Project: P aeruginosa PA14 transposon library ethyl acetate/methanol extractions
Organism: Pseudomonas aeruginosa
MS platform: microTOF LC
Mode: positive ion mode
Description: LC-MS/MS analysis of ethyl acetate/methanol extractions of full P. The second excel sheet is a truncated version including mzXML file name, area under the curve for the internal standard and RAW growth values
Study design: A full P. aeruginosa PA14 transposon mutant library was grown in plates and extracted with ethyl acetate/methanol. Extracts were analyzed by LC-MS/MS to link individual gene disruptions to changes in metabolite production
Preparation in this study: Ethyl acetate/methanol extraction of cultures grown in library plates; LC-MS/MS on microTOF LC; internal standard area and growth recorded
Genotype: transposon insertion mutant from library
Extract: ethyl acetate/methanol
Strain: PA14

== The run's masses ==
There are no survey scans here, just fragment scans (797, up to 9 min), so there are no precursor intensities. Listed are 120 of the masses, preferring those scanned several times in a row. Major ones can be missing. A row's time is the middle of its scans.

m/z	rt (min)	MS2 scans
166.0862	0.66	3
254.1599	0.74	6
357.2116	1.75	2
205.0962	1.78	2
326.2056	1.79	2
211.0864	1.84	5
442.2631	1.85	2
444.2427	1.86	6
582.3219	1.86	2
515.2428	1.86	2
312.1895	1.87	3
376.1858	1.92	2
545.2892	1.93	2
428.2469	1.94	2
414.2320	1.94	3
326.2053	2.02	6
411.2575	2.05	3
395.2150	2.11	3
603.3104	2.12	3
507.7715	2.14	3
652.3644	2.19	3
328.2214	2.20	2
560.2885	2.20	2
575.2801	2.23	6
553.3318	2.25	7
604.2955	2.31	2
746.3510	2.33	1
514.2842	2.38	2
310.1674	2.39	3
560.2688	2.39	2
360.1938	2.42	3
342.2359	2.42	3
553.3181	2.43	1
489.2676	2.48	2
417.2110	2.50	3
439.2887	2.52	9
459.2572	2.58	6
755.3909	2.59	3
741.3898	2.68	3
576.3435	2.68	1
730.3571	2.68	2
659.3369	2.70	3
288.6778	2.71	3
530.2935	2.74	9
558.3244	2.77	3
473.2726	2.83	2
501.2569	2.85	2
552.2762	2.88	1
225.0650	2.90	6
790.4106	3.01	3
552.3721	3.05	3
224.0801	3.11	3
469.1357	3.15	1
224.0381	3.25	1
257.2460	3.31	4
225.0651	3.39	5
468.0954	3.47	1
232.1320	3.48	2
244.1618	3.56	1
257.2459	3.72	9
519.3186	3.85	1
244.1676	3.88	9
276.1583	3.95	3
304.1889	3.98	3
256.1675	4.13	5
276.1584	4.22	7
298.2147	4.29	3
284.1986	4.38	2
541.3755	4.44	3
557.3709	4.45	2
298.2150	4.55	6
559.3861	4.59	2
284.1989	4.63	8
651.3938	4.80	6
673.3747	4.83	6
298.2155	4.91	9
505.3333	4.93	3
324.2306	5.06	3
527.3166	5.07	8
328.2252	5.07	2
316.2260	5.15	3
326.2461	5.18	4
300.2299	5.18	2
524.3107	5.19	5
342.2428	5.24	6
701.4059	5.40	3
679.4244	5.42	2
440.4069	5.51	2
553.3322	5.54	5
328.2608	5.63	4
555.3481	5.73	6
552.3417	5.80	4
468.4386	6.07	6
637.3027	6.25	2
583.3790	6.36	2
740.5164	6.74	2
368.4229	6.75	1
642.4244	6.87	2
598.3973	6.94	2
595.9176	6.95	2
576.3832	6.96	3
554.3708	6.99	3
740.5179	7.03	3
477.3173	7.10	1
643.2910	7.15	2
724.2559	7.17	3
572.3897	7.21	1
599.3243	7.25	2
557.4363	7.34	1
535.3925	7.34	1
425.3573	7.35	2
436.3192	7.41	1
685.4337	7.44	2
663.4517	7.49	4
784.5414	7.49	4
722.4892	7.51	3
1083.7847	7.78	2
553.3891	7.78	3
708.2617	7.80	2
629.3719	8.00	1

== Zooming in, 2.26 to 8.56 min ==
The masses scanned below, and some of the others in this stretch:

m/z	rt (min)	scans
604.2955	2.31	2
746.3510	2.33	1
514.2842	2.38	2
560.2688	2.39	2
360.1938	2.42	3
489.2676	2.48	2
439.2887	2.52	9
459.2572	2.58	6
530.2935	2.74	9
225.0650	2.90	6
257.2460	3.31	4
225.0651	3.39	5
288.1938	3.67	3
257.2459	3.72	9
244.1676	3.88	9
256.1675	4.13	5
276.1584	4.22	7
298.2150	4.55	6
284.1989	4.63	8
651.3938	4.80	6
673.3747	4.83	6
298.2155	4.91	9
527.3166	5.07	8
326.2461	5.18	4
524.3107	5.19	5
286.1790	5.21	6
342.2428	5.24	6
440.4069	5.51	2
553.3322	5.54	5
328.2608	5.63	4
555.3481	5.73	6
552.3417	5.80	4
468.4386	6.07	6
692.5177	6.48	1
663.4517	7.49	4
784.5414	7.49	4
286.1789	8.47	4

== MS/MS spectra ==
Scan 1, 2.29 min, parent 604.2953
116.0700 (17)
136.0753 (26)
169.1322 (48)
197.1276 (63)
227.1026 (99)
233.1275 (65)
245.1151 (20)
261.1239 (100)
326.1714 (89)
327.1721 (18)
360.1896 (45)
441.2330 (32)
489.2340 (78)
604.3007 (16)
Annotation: Likely beta-casochemotide-1, CC(C)C(NC(=O)C1CCCN1C(=O)C(N)Cc1ccc(O)cc1)C(=O)NC(CCC(=O)O)C(=O)N1CCCC1C(=O)O or a close isomer (C29H41N5O9, [M+H]+). Confidence 0.73. Likely class: Polypeptides.
Assigned peaks:
  116.0700 C5H10NO2+
  136.0753 C8H10NO+
  197.1276 C10H17N2O2+
  227.1026 C10H15N2O4+
  233.1275 C13H17N2O2+
  261.1239 C14H17N2O3+
  489.2340 C24H33N4O7+ (loss of C5H9NO2)
  604.3007 precursor

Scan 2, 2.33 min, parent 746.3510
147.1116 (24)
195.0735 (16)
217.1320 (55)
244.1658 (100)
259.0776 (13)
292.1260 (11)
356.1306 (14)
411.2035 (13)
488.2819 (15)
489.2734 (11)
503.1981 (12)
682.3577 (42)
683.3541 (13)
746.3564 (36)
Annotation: Ion formula probably C35H52N7O9S+. This scan alone may not settle the call. Confidence 0.59.
Structure candidates for C35H51N7O9S [M+H]+, most likely first:
  CS(=O)CCC(NC(=O)C1CCC(=O)N1)C(=O)N1CCCC1C(=O)NC(Cc1ccccc1)C(=O)N1CCCC1C(=O)NC(CCCCN)C(=O)O (in silico): 0.10
  not listed: 0.90
Assigned peaks:
  195.0735 C4H11N4O5+
  244.1658 C11H22N3O3+
  746.3564 precursor

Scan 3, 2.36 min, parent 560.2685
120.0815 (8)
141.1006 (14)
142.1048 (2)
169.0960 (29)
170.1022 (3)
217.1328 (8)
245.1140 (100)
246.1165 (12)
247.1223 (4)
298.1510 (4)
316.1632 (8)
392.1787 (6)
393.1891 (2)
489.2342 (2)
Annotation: Likely CC(N)C(=O)N1CCCC1C(=O)NC(Cc1ccccc1)C(=O)N1CCCC1C(=O)NC(CCC(=O)O)C(=O)O or a close isomer (C27H37N5O8, [M+H]+). Confidence 0.78. Likely class: Polypeptides.
Assigned peaks:
  120.0815 C8H10N+
  169.0960 C8H13N2O2+
  217.1328 C13H17N2O+
  245.1140 C10H17N2O5+

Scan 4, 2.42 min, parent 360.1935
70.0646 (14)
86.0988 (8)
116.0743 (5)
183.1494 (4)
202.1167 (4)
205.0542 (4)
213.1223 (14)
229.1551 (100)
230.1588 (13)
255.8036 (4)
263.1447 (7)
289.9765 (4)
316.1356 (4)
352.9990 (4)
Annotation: Ion formula probably C16H30N3O4S+. This scan alone may not settle the call. Confidence 0.59.
Structure candidates for C16H29N3O4S [M+H]+, most likely first:
  Met-Pro-Ile, CCC(C)C(NC(=O)C1CCCN1C(=O)C(N)CCSC)C(=O)O: 0.21
  Met-Pro-Leu, CSCCC(N)C(=O)N1CCCC1C(=O)NC(CC(C)C)C(=O)O: 0.06
  not listed: 0.73
Assigned peaks:
  70.0646 C4H8N+
  183.1494 C10H19N2O+ (loss of C6H11NO3S)
  205.0542 C8H13O4S+ (loss of C8H17N3)
  213.1223 C10H17N2O3+ (loss of C6H13NOS)
  229.1551 C11H21N2O3+ (loss of C5H9NOS)

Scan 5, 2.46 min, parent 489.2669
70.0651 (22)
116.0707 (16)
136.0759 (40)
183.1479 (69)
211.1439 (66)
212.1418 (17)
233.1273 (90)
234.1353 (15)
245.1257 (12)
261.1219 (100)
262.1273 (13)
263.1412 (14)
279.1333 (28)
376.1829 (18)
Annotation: [M+H]+ of C25H36N4O6; a weak lead is CC(C)CC(N)C(=O)N1CCCC1C(=O)NC(Cc1ccc(O)cc1)C(=O)N1CCCC1C(=O)O or something close to it. Confidence 0.52. Likely class: Polypeptides.
Structure candidates for C25H36N4O6 [M+H]+, most likely first:
  CC(C)CC(N)C(=O)N1CCCC1C(=O)NC(Cc1ccc(O)cc1)C(=O)N1CCCC1C(=O)O: 0.34
  CCC(C)C(N)C(=O)N1CCCC1C(=O)NC(Cc1ccc(O)cc1)C(=O)N1CCCC1C(=O)O (in silico): 0.06
  not listed: 0.60
Assigned peaks:
  70.0651 C4H8N+
  116.0707 C5H10NO2+
  136.0759 C8H10NO+
  183.1479 C10H19N2O+
  211.1439 C11H19N2O2+
  233.1273 C13H17N2O2+
  234.1353 C10H20NO5+
  279.1333 C14H19N2O4+
  376.1829 C19H26N3O5+ (loss of C6H11NO)

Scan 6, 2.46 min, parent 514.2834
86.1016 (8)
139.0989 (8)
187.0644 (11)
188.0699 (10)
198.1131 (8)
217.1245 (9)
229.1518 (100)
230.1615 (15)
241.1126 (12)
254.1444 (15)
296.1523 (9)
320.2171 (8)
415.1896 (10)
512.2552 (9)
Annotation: Ion formula probably C23H40N5O8+. This scan alone may not settle the call. Confidence 0.65.
Assigned peaks:
  188.0699 C11H10NO2+
  198.1131 C10H16NO3+
  217.1245 C14H17O2+
  230.1615 C9H20N5O2+
  241.1126 C6H17N4O6+
  254.1444 C7H20N5O5+
  296.1523 C15H22NO5+
  320.2171 C14H30N3O5+ (loss of C9H10N2O3)

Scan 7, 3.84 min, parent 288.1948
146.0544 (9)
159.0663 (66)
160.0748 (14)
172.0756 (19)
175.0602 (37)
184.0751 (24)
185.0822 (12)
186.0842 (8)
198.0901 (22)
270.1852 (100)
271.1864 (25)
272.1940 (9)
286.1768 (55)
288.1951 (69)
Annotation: Ion formula C18H26NO2+; adduct and structure open. Confidence 1.00.
Assigned peaks:
  160.0748 C10H10NO+ (loss of C8H16O)
  172.0756 C11H10NO+ (loss of C7H16O)
  270.1852 C18H24NO+ (loss of H2O)
  288.1951 precursor

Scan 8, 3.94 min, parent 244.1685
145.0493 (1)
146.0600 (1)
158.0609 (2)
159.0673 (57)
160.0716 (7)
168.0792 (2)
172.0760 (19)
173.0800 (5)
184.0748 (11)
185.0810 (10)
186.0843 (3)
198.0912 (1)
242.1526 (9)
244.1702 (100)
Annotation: [M+H]+ of C16H21NO: HHQ, CCCCCCCc1cc(=O)c2ccccc2[nH]1. Confidence 0.96.
Structure candidates for C16H21NO [M+H]+, most likely first:
  HHQ, CCCCCCCc1cc(=O)c2ccccc2[nH]1: 0.96
  not listed: 0.04
Assigned peaks:
  172.0760 C11H10NO+ (*CCc1cc(=O)c2ccccc2[nH]1)
  244.1702 precursor

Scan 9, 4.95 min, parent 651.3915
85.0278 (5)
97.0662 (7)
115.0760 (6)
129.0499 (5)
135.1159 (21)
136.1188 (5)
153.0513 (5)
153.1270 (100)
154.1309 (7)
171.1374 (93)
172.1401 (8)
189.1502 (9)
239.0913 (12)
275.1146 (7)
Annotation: Ion formula C32H59O13+; adduct and structure open. Confidence 1.00.
Assigned peaks:
  85.0278 C4H5O2+
  97.0662 C6H9O+
  115.0760 C6H11O2+
  135.1159 C10H15+
  153.1270 C10H17O+
  171.1374 C10H19O2+
  189.1502 C10H21O3+
  239.0913 C12H15O5+
  275.1146 C12H19O7+

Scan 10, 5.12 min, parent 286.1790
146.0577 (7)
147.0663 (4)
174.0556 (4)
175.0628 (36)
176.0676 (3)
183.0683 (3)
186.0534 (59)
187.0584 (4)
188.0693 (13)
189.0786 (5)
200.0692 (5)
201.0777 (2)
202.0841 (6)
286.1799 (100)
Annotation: C18H24NO2+; most likely C18H23NO2 as [M+H]+. No structure assigned. Confidence 0.95.
Assigned peaks:
  174.0556 C10H8NO2+ (loss of C8H16)
  186.0534 C11H8NO2+ (loss of C7H16)
  188.0693 C11H10NO2+ (loss of C7H14)
  200.0692 C12H10NO2+ (loss of C6H14)
  202.0841 C12H12NO2+ (loss of C6H12)
  286.1799 precursor

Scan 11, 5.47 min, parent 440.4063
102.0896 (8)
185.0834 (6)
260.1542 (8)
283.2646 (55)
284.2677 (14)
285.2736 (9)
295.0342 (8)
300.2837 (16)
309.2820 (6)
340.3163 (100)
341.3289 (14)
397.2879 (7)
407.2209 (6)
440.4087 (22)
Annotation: C27H54NO3+; most likely C27H53NO3 as [M+H]+. No structure assigned. Confidence 0.94. Likely class: Fatty Acyls.
Structure candidates for C27H53NO3 [M+H]+, most likely first:
  CCCCCCCCCCCCCCCC(=O)OCCN1C(C)(C)CC(O)CC1(C)C (in silico): 0.21
  not listed: 0.79
Assigned peaks:
  102.0896 C5H12NO+
  283.2646 C18H35O2+ (loss of C9H19NO)
  309.2820 C20H37O2+ (loss of C7H17NO)
  440.4087 precursor

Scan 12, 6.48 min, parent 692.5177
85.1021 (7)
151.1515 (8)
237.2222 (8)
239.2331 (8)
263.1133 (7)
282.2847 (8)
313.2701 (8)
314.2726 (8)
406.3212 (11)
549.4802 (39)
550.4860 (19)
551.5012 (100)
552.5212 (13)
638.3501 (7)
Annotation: C37H75NO8P+; most likely C37H74NO8P as [M+H]+. No structure assigned. Confidence 0.98.
Assigned peaks:
  85.1021 C6H13+
  237.2222 C16H29O+
  313.2701 C19H37O3+
  551.5012 C35H67O4+ (loss of C2H8NO4P)

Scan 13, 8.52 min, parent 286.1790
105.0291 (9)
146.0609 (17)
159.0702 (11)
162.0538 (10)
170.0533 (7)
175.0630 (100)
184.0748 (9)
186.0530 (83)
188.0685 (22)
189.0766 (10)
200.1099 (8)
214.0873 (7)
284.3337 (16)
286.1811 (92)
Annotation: C18H24NO2+; most likely C18H23NO2 as [M+H]+. No structure assigned. Confidence 0.91. Likely class: Quinolines and derivatives.
Assigned peaks:
  146.0609 C9H8NO+ (loss of C9H16O)
  162.0538 C9H8NO2+ (loss of C9H16)
  184.0748 C12H10NO+ (loss of C6H14O)
  186.0530 C11H8NO2+ (loss of C7H16)
  188.0685 C11H10NO2+ (loss of C7H14)
  214.0873 C13H12NO2+ (loss of C5H12)
  286.1811 precursor

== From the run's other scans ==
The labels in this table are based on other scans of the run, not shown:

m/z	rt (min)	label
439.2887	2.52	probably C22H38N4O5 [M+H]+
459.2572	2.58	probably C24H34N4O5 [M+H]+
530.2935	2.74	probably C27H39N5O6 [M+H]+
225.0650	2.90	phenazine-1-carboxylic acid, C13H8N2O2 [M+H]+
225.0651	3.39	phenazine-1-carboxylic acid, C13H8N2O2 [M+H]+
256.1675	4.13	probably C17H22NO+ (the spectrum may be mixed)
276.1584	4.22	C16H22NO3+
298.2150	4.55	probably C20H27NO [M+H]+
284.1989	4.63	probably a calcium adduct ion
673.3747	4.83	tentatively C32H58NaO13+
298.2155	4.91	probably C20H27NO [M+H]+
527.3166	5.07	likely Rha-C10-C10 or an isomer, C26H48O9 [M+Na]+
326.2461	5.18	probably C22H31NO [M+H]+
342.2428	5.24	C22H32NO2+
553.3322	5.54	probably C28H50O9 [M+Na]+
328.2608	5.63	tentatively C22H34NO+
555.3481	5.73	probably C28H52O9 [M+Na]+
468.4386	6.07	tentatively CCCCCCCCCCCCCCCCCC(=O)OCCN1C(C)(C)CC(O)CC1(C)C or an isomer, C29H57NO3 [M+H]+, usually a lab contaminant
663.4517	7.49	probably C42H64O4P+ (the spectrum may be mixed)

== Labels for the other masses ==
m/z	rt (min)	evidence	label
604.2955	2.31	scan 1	likely beta-casochemotide-1 or an isomer, C29H41N5O9 [M+H]+
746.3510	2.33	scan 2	tentatively C35H52N7O9S+
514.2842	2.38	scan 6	tentatively C23H40N5O8+
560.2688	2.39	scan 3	likely CC(N)C(=O)N1CCCC1C(=O)NC(Cc1ccccc1)C(=O)N1CCCC1C(=O)NC(CCC(=O)O)C(=O)O or an isomer, C27H37N5O8 [M+H]+
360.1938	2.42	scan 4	tentatively C16H30N3O4S+
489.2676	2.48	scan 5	tentatively CC(C)CC(N)C(=O)N1CCCC1C(=O)NC(Cc1ccc(O)cc1)C(=O)N1CCCC1C(=O)O or an isomer, C25H36N4O6 [M+H]+
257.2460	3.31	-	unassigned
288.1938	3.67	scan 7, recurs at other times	C18H26NO2+ (perhaps background, or a peak's tail)
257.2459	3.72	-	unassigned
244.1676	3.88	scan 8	HHQ, C16H21NO [M+H]+
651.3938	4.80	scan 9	C32H59O13+
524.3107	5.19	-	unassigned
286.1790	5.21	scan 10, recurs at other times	probably C18H23NO2 [M+H]+ (perhaps background, or a peak's tail)
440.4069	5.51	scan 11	probably C27H53NO3 [M+H]+
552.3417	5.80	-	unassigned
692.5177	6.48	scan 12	probably C37H74NO8P [M+H]+
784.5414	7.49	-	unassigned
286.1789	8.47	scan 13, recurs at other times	probably C18H23NO2 [M+H]+ (perhaps background, or a peak's tail)